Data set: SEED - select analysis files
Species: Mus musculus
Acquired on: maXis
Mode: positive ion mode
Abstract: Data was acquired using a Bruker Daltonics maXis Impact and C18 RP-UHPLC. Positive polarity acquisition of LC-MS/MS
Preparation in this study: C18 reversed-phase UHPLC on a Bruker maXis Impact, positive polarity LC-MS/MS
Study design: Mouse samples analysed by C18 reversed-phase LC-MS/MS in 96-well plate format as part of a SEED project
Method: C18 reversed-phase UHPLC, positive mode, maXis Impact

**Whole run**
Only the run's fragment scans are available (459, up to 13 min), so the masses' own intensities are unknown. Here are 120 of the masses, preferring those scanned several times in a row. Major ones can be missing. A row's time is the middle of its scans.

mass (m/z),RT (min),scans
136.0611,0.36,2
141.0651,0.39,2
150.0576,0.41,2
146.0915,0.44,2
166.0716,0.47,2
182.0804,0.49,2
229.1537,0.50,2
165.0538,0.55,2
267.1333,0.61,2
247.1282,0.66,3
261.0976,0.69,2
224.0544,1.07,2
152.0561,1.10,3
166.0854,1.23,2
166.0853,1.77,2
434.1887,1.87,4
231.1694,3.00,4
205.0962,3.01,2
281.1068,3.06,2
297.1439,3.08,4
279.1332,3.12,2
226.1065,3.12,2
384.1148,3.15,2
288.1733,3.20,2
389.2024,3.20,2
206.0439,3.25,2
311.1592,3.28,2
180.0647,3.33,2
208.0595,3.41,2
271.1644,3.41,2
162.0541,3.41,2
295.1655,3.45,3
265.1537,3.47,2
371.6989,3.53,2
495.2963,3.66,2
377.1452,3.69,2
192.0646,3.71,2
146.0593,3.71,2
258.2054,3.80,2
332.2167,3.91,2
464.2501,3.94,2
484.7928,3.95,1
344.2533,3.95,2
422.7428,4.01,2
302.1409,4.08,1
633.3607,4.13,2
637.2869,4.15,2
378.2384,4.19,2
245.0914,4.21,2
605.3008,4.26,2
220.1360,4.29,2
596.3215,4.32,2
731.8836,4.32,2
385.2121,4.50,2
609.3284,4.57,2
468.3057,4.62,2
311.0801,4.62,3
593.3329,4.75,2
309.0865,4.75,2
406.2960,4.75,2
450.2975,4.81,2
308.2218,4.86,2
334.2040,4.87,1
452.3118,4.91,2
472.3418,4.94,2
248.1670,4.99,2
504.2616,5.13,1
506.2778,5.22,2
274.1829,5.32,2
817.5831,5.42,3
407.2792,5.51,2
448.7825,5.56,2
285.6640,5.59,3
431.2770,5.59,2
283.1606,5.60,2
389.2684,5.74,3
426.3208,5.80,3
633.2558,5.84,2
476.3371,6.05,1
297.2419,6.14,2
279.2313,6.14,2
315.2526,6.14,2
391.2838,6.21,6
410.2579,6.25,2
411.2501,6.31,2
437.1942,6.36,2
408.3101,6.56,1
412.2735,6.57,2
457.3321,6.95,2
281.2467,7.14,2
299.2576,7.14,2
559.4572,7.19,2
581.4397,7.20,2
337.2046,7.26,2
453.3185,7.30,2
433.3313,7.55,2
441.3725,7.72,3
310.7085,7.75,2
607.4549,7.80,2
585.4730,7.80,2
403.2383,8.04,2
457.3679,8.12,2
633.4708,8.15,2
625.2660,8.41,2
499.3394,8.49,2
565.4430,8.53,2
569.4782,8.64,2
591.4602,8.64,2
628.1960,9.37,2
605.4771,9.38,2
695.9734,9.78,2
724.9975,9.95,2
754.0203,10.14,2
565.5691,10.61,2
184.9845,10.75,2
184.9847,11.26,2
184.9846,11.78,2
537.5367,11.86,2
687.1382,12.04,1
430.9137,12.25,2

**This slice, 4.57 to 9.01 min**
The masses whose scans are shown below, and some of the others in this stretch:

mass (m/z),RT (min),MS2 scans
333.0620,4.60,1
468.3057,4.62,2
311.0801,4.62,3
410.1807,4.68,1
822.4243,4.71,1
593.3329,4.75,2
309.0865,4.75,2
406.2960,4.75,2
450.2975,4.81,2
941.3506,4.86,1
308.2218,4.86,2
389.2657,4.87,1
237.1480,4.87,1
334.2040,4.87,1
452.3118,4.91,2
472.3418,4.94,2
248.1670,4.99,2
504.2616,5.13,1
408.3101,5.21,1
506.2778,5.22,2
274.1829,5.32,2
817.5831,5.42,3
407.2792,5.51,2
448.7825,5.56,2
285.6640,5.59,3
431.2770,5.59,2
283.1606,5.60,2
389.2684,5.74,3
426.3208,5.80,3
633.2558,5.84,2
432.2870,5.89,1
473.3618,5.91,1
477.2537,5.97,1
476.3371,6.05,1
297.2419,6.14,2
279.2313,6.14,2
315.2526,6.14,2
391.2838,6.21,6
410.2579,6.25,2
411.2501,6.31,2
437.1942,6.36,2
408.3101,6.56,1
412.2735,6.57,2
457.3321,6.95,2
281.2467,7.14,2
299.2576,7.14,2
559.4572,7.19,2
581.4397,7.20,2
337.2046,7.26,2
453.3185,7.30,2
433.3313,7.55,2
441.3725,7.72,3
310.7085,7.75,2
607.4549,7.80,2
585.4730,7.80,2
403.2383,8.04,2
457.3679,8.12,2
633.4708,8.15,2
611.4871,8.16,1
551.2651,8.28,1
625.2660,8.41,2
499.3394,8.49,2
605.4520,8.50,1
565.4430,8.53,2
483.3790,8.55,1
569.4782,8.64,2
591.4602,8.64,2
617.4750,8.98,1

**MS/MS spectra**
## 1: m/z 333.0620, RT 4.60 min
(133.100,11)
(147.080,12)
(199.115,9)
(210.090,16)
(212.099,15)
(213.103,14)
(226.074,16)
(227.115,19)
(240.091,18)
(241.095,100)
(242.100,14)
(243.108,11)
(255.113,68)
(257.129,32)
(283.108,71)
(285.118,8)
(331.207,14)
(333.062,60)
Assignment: Ion formula C12H14N4NaO4S+; adduct and structure open. This ion alone may not settle the call. Some main peaks are unassigned, so the spectrum may be mixed.

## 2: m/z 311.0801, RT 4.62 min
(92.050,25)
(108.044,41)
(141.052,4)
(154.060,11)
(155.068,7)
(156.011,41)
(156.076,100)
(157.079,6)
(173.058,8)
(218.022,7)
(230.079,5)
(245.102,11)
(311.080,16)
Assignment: Likely Sulfadimethoxine, COc1cc(NS(=O)(=O)c2ccc(N)cc2)nc(OC)n1 (C12H14N4O4S, [M+H]+). Likely class: Benzene and substituted derivatives.
Peak assignments:
  92.050 = C6H6N+
  108.044 = C6H6NO+
  154.060 = C6H8N3O2+
  156.011 = C6H6NO2S+
  156.076 = C6H10N3O2+
  218.022 = C6H8N3O4S+
  245.102 = C12H13N4O2+
  311.080 = precursor
Candidates for C12H14N4O4S [M+H]+, with the chance of each:
  Sulfadimethoxine, COc1cc(NS(=O)(=O)c2ccc(N)cc2)nc(OC)n1 79%
  sulphamoprine, COc1cc(OC)nc(NS(=O)(=O)c2ccc(N)cc2)n1 9%
  Sulfadoxine, COc1ncnc(NS(=O)(=O)c2ccc(N)cc2)c1OC 5%
  none of these 7%

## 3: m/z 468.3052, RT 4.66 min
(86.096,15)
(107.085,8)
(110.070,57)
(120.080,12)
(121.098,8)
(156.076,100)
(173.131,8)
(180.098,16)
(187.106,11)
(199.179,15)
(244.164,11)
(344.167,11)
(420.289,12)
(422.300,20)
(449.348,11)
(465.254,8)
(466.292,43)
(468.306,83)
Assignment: Neutral losses: CH2O2 to 422.300. Ranked ion formulas (unconfirmed): C24H42N3O6+ 0.60. If right, neutral C24H41N3O6, [M+H]+. Assuming C24H42N3O6+: fragment formulas: 422.300 C23H40N3O4+, 244.164 C11H22N3O3+, 199.179 C11H23N2O+, 187.106 C8H15N2O3+, 173.131 C13H17+, 156.076 C6H10N3O2+, 120.080 C8H10N+, 110.070 C5H8N3+, 107.085 C8H11+, 86.096 C5H12N+.

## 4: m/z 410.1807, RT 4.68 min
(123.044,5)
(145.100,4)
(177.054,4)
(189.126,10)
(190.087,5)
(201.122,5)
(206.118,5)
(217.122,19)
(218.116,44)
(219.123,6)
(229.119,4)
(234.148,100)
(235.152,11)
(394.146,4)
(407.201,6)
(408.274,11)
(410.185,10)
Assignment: Best ion formula, uncertain: C20H28NO8+.
Peak assignments:
  123.044 = C7H7O2+
  145.100 = C11H13+
  177.054 = C10H9O3+
  189.126 = C13H17O+
  190.087 = C11H12NO2+
  206.118 = C12H16NO2+
  217.122 = C14H17O2+
  218.116 = C13H16NO2+
  219.123 = C10H19O5+
  229.119 = C15H17O2+
  234.148 = C14H20NO2+
  394.146 = C19H24NO8+

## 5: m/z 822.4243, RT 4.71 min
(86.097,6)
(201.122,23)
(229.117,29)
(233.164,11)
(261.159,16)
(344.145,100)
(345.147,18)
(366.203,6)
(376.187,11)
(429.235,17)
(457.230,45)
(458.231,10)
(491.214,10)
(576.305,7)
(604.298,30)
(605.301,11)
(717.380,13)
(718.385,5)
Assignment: Ion C38H60N7O13+, likely [M+H]+ of C38H59N7O13; structure open.
Peak assignments:
  86.097 = C5H12N+
  201.122 = C9H17N2O3+
  233.164 = C14H21N2O+
  261.159 = C15H21N2O2+
  717.380 = C35H53N6O10+

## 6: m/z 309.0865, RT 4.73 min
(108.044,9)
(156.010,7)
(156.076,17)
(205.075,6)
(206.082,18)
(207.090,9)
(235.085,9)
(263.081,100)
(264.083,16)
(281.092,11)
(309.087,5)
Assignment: Likely Flazin, O=C(O)c1cc2c([nH]c3ccccc32)c(-c2ccc(CO)o2)n1 (C17H12N2O4, [M+H]+). Likely class: Harmala alkaloids.
Peak assignments:
  108.044 = C6H6NO+
  205.075 = C14H9N2+
  207.090 = C14H11N2+
  235.085 = C15H11N2O+
  263.081 = C16H11N2O2+
  281.092 = C16H13N2O3+
  309.087 = precursor
Candidates for C17H12N2O4 [M+H]+, with the chance of each:
  Flazin, O=C(O)c1cc2c([nH]c3ccccc32)c(-c2ccc(CO)o2)n1 80%
  none of these 20%

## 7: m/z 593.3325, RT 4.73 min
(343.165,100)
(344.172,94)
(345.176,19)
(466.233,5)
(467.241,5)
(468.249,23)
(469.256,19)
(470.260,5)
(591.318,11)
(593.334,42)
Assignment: Ion C33H45N4O6+, likely [M+H]+ of C33H44N4O6; structure open. Likely class: Tetrapyrroles and derivatives.
Peak assignments:
  467.241 = C28H35O6+
  469.256 = C28H37O6+
  593.334 = precursor
Candidates for C33H44N4O6 [M+H]+, with the chance of each:
  CCC1=C(C)C(=O)NC1CC1=NC(=Cc2[nH]c(CC3NC(=O)C(CC)C3C)c(C)c2CCC(=O)O)C(CCC(=O)O)=C1C (in silico) 12%
  CCC=C(C)C(Cc1[nH]c(C=C2N=C(CC3NC(=O)C(C)=C3CC)C(C)=C2CCC(=O)O)c(CCC(=O)O)c1C)NC=O 4%
  none of these 84%

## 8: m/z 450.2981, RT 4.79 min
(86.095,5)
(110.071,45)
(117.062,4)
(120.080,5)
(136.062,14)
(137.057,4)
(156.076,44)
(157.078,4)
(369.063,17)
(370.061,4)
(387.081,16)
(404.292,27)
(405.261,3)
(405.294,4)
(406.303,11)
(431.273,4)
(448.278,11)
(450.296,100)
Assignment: Ion C24H40N3O5+, likely [M+H]+ of C24H39N3O5; structure open. Likely class: Carboxylic acids and derivatives.
Peak assignments:
  86.095 = C5H12N+
  110.071 = C5H8N3+
  120.080 = C8H10N+
  156.076 = C6H10N3O2+
  404.292 = C23H38N3O3+
  406.303 = C23H40N3O3+
  450.296 = precursor

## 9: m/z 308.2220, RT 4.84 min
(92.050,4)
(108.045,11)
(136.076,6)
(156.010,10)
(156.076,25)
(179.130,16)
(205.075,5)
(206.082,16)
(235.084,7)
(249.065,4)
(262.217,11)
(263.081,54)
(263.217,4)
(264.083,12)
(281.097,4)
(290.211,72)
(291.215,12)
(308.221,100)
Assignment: Ion C18H30NO3+, likely [M+H]+ of C18H29NO3; structure open.

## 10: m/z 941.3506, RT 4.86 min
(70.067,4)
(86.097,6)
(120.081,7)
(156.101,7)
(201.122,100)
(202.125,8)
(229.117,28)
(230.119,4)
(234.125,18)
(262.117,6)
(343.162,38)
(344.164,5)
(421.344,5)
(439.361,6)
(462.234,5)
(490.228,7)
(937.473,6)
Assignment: Small ions: 120.081 C8H10N+, 86.097 C5H12N+.

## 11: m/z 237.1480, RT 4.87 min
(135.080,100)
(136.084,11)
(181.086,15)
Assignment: Best ion formula, uncertain: C14H21O3+. The call may need more than this one scan.
Peak assignments:
  135.080 = C9H11O+
  181.086 = C10H13O3+

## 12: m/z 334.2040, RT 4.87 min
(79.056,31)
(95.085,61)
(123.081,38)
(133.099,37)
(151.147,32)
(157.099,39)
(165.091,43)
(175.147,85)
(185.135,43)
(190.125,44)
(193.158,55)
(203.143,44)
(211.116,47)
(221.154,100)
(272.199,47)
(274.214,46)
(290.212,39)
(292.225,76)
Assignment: Neutral losses: CO2 to 290.212. Small ions: 151.147 C11H19+, 123.081 C8H11O+, 95.085 C7H11+.

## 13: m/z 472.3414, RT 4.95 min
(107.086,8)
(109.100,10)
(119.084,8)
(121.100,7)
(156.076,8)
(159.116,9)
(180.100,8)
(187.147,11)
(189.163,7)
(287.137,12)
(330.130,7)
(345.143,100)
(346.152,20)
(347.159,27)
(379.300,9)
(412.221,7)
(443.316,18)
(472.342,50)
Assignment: Small ions: 159.116 C12H15+, 121.100 C9H13+, 107.086 C8H11+.

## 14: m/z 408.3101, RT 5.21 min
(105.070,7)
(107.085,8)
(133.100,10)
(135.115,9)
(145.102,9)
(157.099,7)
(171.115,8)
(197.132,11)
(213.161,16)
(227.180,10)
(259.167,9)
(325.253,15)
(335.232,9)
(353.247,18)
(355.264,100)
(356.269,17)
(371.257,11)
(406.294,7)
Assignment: Ion C24H42NO4+, likely [M+NH4]+ of C24H38O4; structure open. Likely class: Steroids and steroid derivatives.
Peak assignments:
  105.070 = C8H9+
  107.085 = C8H11+
  133.100 = C10H13+
  197.132 = C15H17+
  325.253 = C23H33O+
  355.264 = C24H35O2+
Candidates, with the chance of each:
  7alpha-hydroxy-3-oxo-5beta-cholan-24-oate, CC(CCC(=O)O)C1CCC2C3C(O)CC4CC(=O)CCC4(C)C3CCC12C as [M+NH4]+ 11%
  CC(CCC(=O)O)C1CCC2C3C(O)CC4CC(N)CCC4(C)C3CC(O)C12C as [M+H]+ 9%
  3a,7k-chenodeoxy-cholic-acid, CC(CCC(=O)O)C1CCC2C3C(=O)CC4CC(O)CCC4(C)C3CCC12C as [M+NH4]+ 6%
  12alpha-hydroxy-3-oxo-5beta-cholan-24-oate, CC(CCC(=O)O)C1CCC2C3CCC4CC(=O)CCC4(C)C3CC(O)C12C as [M+NH4]+ 6%
  none of these 68%

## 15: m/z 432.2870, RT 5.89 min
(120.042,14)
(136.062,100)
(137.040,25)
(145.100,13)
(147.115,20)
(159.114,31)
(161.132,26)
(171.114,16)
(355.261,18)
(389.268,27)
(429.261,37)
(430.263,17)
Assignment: Small ions: 161.132 C12H17+, 145.100 C11H13+.

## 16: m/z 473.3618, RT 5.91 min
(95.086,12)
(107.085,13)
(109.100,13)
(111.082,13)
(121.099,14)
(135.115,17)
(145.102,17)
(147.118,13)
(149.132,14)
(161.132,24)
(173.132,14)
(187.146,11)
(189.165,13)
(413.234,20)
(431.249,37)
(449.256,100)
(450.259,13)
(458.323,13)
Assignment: Small ions: 173.132 C13H17+, 161.132 C12H17+, 149.132 C11H17+, 145.102 C11H13+, 107.085 C8H11+, 95.086 C7H11+.

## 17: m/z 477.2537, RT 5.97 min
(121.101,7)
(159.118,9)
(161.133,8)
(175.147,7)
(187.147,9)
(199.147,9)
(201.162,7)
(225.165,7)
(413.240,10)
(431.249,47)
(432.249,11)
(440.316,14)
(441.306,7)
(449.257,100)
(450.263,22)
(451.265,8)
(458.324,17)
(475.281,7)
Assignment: Neutral losses: CO to 449.257, CH2O2 to 431.249. Small ions: 161.133 C12H17+, 121.101 C9H13+.

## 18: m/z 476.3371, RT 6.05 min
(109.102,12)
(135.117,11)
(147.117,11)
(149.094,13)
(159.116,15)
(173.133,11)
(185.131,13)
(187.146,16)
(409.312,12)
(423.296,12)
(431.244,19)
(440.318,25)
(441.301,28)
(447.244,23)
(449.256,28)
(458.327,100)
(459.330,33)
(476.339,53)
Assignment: Best ion formula, uncertain: C28H46NO5+.
Peak assignments:
  135.117 = C10H15+
  147.117 = C11H15+
  149.094 = C10H13O+
  159.116 = C12H15+
  173.133 = C13H17+
  185.131 = C14H17+
  187.146 = C14H19+
  440.318 = C28H42NO3+
  441.301 = C28H41O4+
  458.327 = C28H44NO4+

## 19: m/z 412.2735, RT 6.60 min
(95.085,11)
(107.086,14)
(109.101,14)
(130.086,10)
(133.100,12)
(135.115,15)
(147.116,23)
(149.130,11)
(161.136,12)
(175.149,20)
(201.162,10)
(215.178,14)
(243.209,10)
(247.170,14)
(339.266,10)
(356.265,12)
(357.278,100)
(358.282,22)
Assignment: Small ions: 147.116 C11H15+, 133.100 C10H13+, 130.086 C6H12NO2+, 109.101 C8H13+, 107.086 C8H11+, 95.085 C7H11+.

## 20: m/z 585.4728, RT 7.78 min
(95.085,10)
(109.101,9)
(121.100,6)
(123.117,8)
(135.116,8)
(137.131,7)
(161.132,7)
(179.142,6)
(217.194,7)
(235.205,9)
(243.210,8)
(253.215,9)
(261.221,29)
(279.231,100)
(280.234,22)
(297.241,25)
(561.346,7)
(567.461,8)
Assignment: Best ion formula, uncertain: C34H65O7+.
Peak assignments:
  95.085 = C7H11+
  109.101 = C8H13+
  121.100 = C9H13+
  123.117 = C9H15+
  135.116 = C10H15+
  137.131 = C10H17+
  161.132 = C12H17+
  179.142 = C12H19O+
  217.194 = C16H25+
  235.205 = C16H27O+
  243.210 = C18H27+
  253.215 = C16H29O2+
  261.221 = C18H29O+
  279.231 = C18H31O2+
  297.241 = C18H33O3+
  567.461 = C34H63O6+

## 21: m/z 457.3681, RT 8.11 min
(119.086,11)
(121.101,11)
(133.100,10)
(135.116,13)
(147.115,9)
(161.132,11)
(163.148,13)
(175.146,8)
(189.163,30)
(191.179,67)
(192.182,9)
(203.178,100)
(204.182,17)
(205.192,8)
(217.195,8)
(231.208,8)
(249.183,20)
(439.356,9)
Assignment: Tentatively Oleanolic acid, CC1(C)CCC2(C(=O)O)CCC3(C)C(=CCC4C5(C)CCC(O)C(C)(C)C5CCC43C)C2C1 or a related isomer (C30H48O3, [M+H]+). Likely class: Prenol lipids.
Peak assignments:
  119.086 = C9H11+
  121.101 = C9H13+
  133.100 = C10H13+
  135.116 = C10H15+
  147.115 = C11H15+
  161.132 = C12H17+
  163.148 = C12H19+
  175.146 = C13H19+
  189.163 = C14H21+
  191.179 = C14H23+
  203.178 = C15H23+
  217.195 = C16H25+
  231.208 = C17H27+
  249.183 = C16H25O2+
  439.356 = C30H47O2+
Candidates for C30H48O3 [M+H]+, with the chance of each:
  Oleanolic acid, CC1(C)CCC2(C(=O)O)CCC3(C)C(=CCC4C5(C)CCC(O)C(C)(C)C5CCC43C)C2C1 21%
  Ursolic acid, CC1CCC2(C(=O)O)CCC3(C)C(=CCC4C5(C)CCC(O)C(C)(C)C5CCC43C)C2C1C 12%
  Katonic acid, CC1(C(=O)O)CCC2(C)CCC3(C)C(=CCC4C5(C)CCC(O)C(C)(C)C5CCC43C)C2C1 7%
  Ursolic acid (Malol), CC1CC(C(=O)O)C2CCC3(C)C(=CCC4C5(C)CCC(O)C(C)(C)C5CCC43C)C2C1C 5%
  Oleanolic Acid (Caryophyllin), CC1(C)CC(C(=O)O)C2CCC3(C)C(=CCC4C5(C)CCC(O)C(C)(C)C5CCC43C)C2C1 5%
  none of these 50%

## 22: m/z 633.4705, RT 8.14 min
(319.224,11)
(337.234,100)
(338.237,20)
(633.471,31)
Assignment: Ion C36H66NaO7+, likely [M+Na]+ of C36H66O7; structure open.
Candidates for C36H66O7 [M+Na]+, with the chance of each:
  CCCCCC=CCC(O)C(O)CCCCCCCC(=O)OC(CCCCCCCC(=O)O)C(O)CC=CCCCCC (in silico) 6%
  CCCCCC=CCC(O)C(O)CCCCCCCC(=O)OC(CC=CCCCCC)C(O)CCCCCCCC(=O)O (in silico) 3%
  CCCCCCC(O)CC=CCCCCCCC(O)C(=O)OC(CCCCCCC=CCC(O)CCCCCC)C(=O)O (in silico) 3%
  none of these 88%

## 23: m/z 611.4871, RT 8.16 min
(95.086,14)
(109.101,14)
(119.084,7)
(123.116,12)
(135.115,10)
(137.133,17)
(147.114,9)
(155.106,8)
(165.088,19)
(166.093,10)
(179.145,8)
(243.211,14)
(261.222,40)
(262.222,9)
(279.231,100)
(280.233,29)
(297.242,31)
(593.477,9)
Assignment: Elutes with scan 22, and together they fit one molecule, C36H66O7, as [M+Na]+ there and [M+H]+ here. That would make the ion C36H67O7+.
Peak assignments:
  95.086 = C7H11+
  109.101 = C8H13+
  119.084 = C9H11+
  123.116 = C9H15+
  135.115 = C10H15+
  137.133 = C10H17+
  155.106 = C9H15O2+
  243.211 = C18H27+
  261.222 = C18H29O+
  279.231 = C18H31O2+
  297.242 = C18H33O3+
  593.477 = C36H65O6+

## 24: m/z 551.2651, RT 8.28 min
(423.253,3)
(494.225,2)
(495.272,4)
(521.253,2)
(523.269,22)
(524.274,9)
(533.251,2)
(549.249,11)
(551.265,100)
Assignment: Neutral losses: CO to 523.269, CH2O to 521.253.

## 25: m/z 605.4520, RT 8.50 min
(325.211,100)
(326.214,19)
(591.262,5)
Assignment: Ranked ion formulas (unconfirmed): C33H66O7P+ 0.39.

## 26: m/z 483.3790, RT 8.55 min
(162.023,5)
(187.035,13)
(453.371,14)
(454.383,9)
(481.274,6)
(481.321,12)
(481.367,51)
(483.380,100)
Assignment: Best ion formula, uncertain: C30H52NaO3+. A better scan would help confirm this.

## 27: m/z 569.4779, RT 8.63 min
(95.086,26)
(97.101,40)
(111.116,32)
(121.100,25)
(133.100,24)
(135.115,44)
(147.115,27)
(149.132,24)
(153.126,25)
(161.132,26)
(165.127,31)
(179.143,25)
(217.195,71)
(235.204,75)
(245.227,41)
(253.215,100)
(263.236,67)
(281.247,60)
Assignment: Ranked ion formulas (unconfirmed): C34H65O6+ 0.59. If right, neutral C34H64O6, [M+H]+. Assuming C34H65O6+: assigned ions: 281.247 C18H33O2+, 263.236 C18H31O+, 253.215 C16H29O2+, 245.227 C18H29+, 235.204 C16H27O+, 217.195 C16H25+, 179.143 C12H19O+, 165.127 C11H17O+, 161.132 C12H17+, 153.126 C10H17O+, 149.132 C11H17+, 147.115 C11H15+, 135.115 C10H15+, 133.100 C10H13+, 121.100 C9H13+, 111.116 C8H15+, 97.101 C7H13+, 95.086 C7H11+. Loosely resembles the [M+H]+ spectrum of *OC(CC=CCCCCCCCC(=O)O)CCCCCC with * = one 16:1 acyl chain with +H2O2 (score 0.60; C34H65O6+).

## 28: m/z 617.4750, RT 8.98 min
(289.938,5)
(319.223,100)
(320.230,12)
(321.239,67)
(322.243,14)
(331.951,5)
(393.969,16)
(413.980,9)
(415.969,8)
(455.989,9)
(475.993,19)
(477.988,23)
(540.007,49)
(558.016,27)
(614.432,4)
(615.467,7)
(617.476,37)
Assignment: Ion C36H66NaO6+, likely [M+Na]+ of C36H66O6; structure open. A better scan would help confirm this.

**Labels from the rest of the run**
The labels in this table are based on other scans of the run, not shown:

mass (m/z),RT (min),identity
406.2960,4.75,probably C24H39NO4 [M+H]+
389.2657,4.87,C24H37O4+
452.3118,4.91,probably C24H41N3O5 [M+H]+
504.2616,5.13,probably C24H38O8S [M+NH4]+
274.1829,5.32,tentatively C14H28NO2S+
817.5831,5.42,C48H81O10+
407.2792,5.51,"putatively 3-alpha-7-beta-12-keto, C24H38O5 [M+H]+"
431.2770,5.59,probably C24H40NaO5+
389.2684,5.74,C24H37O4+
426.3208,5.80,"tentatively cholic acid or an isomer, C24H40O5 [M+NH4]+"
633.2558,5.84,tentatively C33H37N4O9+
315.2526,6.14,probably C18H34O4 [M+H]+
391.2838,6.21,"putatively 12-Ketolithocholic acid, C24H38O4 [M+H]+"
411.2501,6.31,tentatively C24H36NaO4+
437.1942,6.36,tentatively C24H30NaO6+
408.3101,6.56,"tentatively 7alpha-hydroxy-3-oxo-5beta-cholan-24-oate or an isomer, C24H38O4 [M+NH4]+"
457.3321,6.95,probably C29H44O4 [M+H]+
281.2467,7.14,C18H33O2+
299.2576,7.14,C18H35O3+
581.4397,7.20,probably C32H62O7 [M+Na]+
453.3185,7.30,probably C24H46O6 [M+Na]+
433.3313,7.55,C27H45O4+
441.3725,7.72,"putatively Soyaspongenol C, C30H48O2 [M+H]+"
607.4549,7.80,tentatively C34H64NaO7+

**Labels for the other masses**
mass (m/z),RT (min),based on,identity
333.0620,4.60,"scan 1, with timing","probably [M+Na]+ of the molecule that gives 311.0801 (likely Sulfadimethoxine), often an added standard"
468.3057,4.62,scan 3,unknown
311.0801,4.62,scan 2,"likely Sulfadimethoxine, C12H14N4O4S [M+H]+, often an added standard"
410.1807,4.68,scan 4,tentatively C20H28NO8+
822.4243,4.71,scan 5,probably C38H59N7O13 [M+H]+
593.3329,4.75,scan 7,probably C33H44N4O6 [M+H]+
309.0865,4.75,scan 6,"likely Flazin, C17H12N2O4 [M+H]+"
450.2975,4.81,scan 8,probably C24H39N3O5 [M+H]+
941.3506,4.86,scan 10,unknown
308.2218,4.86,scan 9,probably C18H29NO3 [M+H]+
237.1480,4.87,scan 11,tentatively C14H21O3+
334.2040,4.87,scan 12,unknown
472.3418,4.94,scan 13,unknown
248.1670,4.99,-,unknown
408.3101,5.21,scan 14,probably C24H38O4 [M+NH4]+
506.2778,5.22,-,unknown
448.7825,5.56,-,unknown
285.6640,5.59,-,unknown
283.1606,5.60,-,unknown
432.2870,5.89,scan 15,unknown
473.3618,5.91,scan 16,unknown
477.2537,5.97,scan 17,unknown
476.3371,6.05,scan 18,tentatively C28H46NO5+
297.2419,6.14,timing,probably [M+H-H2O]+ of the molecule that gives 315.2526 (C18H34O4)
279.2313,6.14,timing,probably [M+H-2H2O]+ of the molecule that gives 315.2526 (C18H34O4)
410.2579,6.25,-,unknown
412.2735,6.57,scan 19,unknown
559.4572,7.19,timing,probably [M+H]+ of the molecule that gives 581.4397 (C32H62O7)
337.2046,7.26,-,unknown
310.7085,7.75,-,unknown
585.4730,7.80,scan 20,tentatively C34H65O7+
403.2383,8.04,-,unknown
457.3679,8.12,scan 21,"tentatively Oleanolic acid or an isomer, C30H48O3 [M+H]+"
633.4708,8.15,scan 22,probably C36H66O7 [M+Na]+
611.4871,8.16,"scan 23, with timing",probably [M+H]+ of the molecule that gives 633.4708 (C36H66O7)
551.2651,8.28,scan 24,unknown
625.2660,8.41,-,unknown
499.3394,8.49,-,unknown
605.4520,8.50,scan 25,unknown
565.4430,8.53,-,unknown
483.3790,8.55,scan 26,tentatively C30H52NaO3+
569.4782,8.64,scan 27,unknown
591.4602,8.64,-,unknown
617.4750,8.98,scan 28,probably C36H66O6 [M+Na]+

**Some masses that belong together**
- At 4.62 min, 2 masses probably come from one molecule, likely Sulfadimethoxine (C12H14N4O4S), often an added standard: 311.0801 [M+H]+ and 333.0620 [M+Na]+.
- At 6.14 min, 3 masses probably come from one molecule, C18H34O4: 315.2526 [M+H]+, 297.2419 [M+H-H2O]+ and 279.2313 [M+H-2H2O]+.
- At 7.20 min, 2 masses probably come from one molecule, C32H62O7: 581.4397 [M+Na]+ and 559.4572 [M+H]+.
- At 8.15 min, 2 masses probably come from one molecule, C36H66O7: 633.4708 [M+Na]+ and 611.4871 [M+H]+.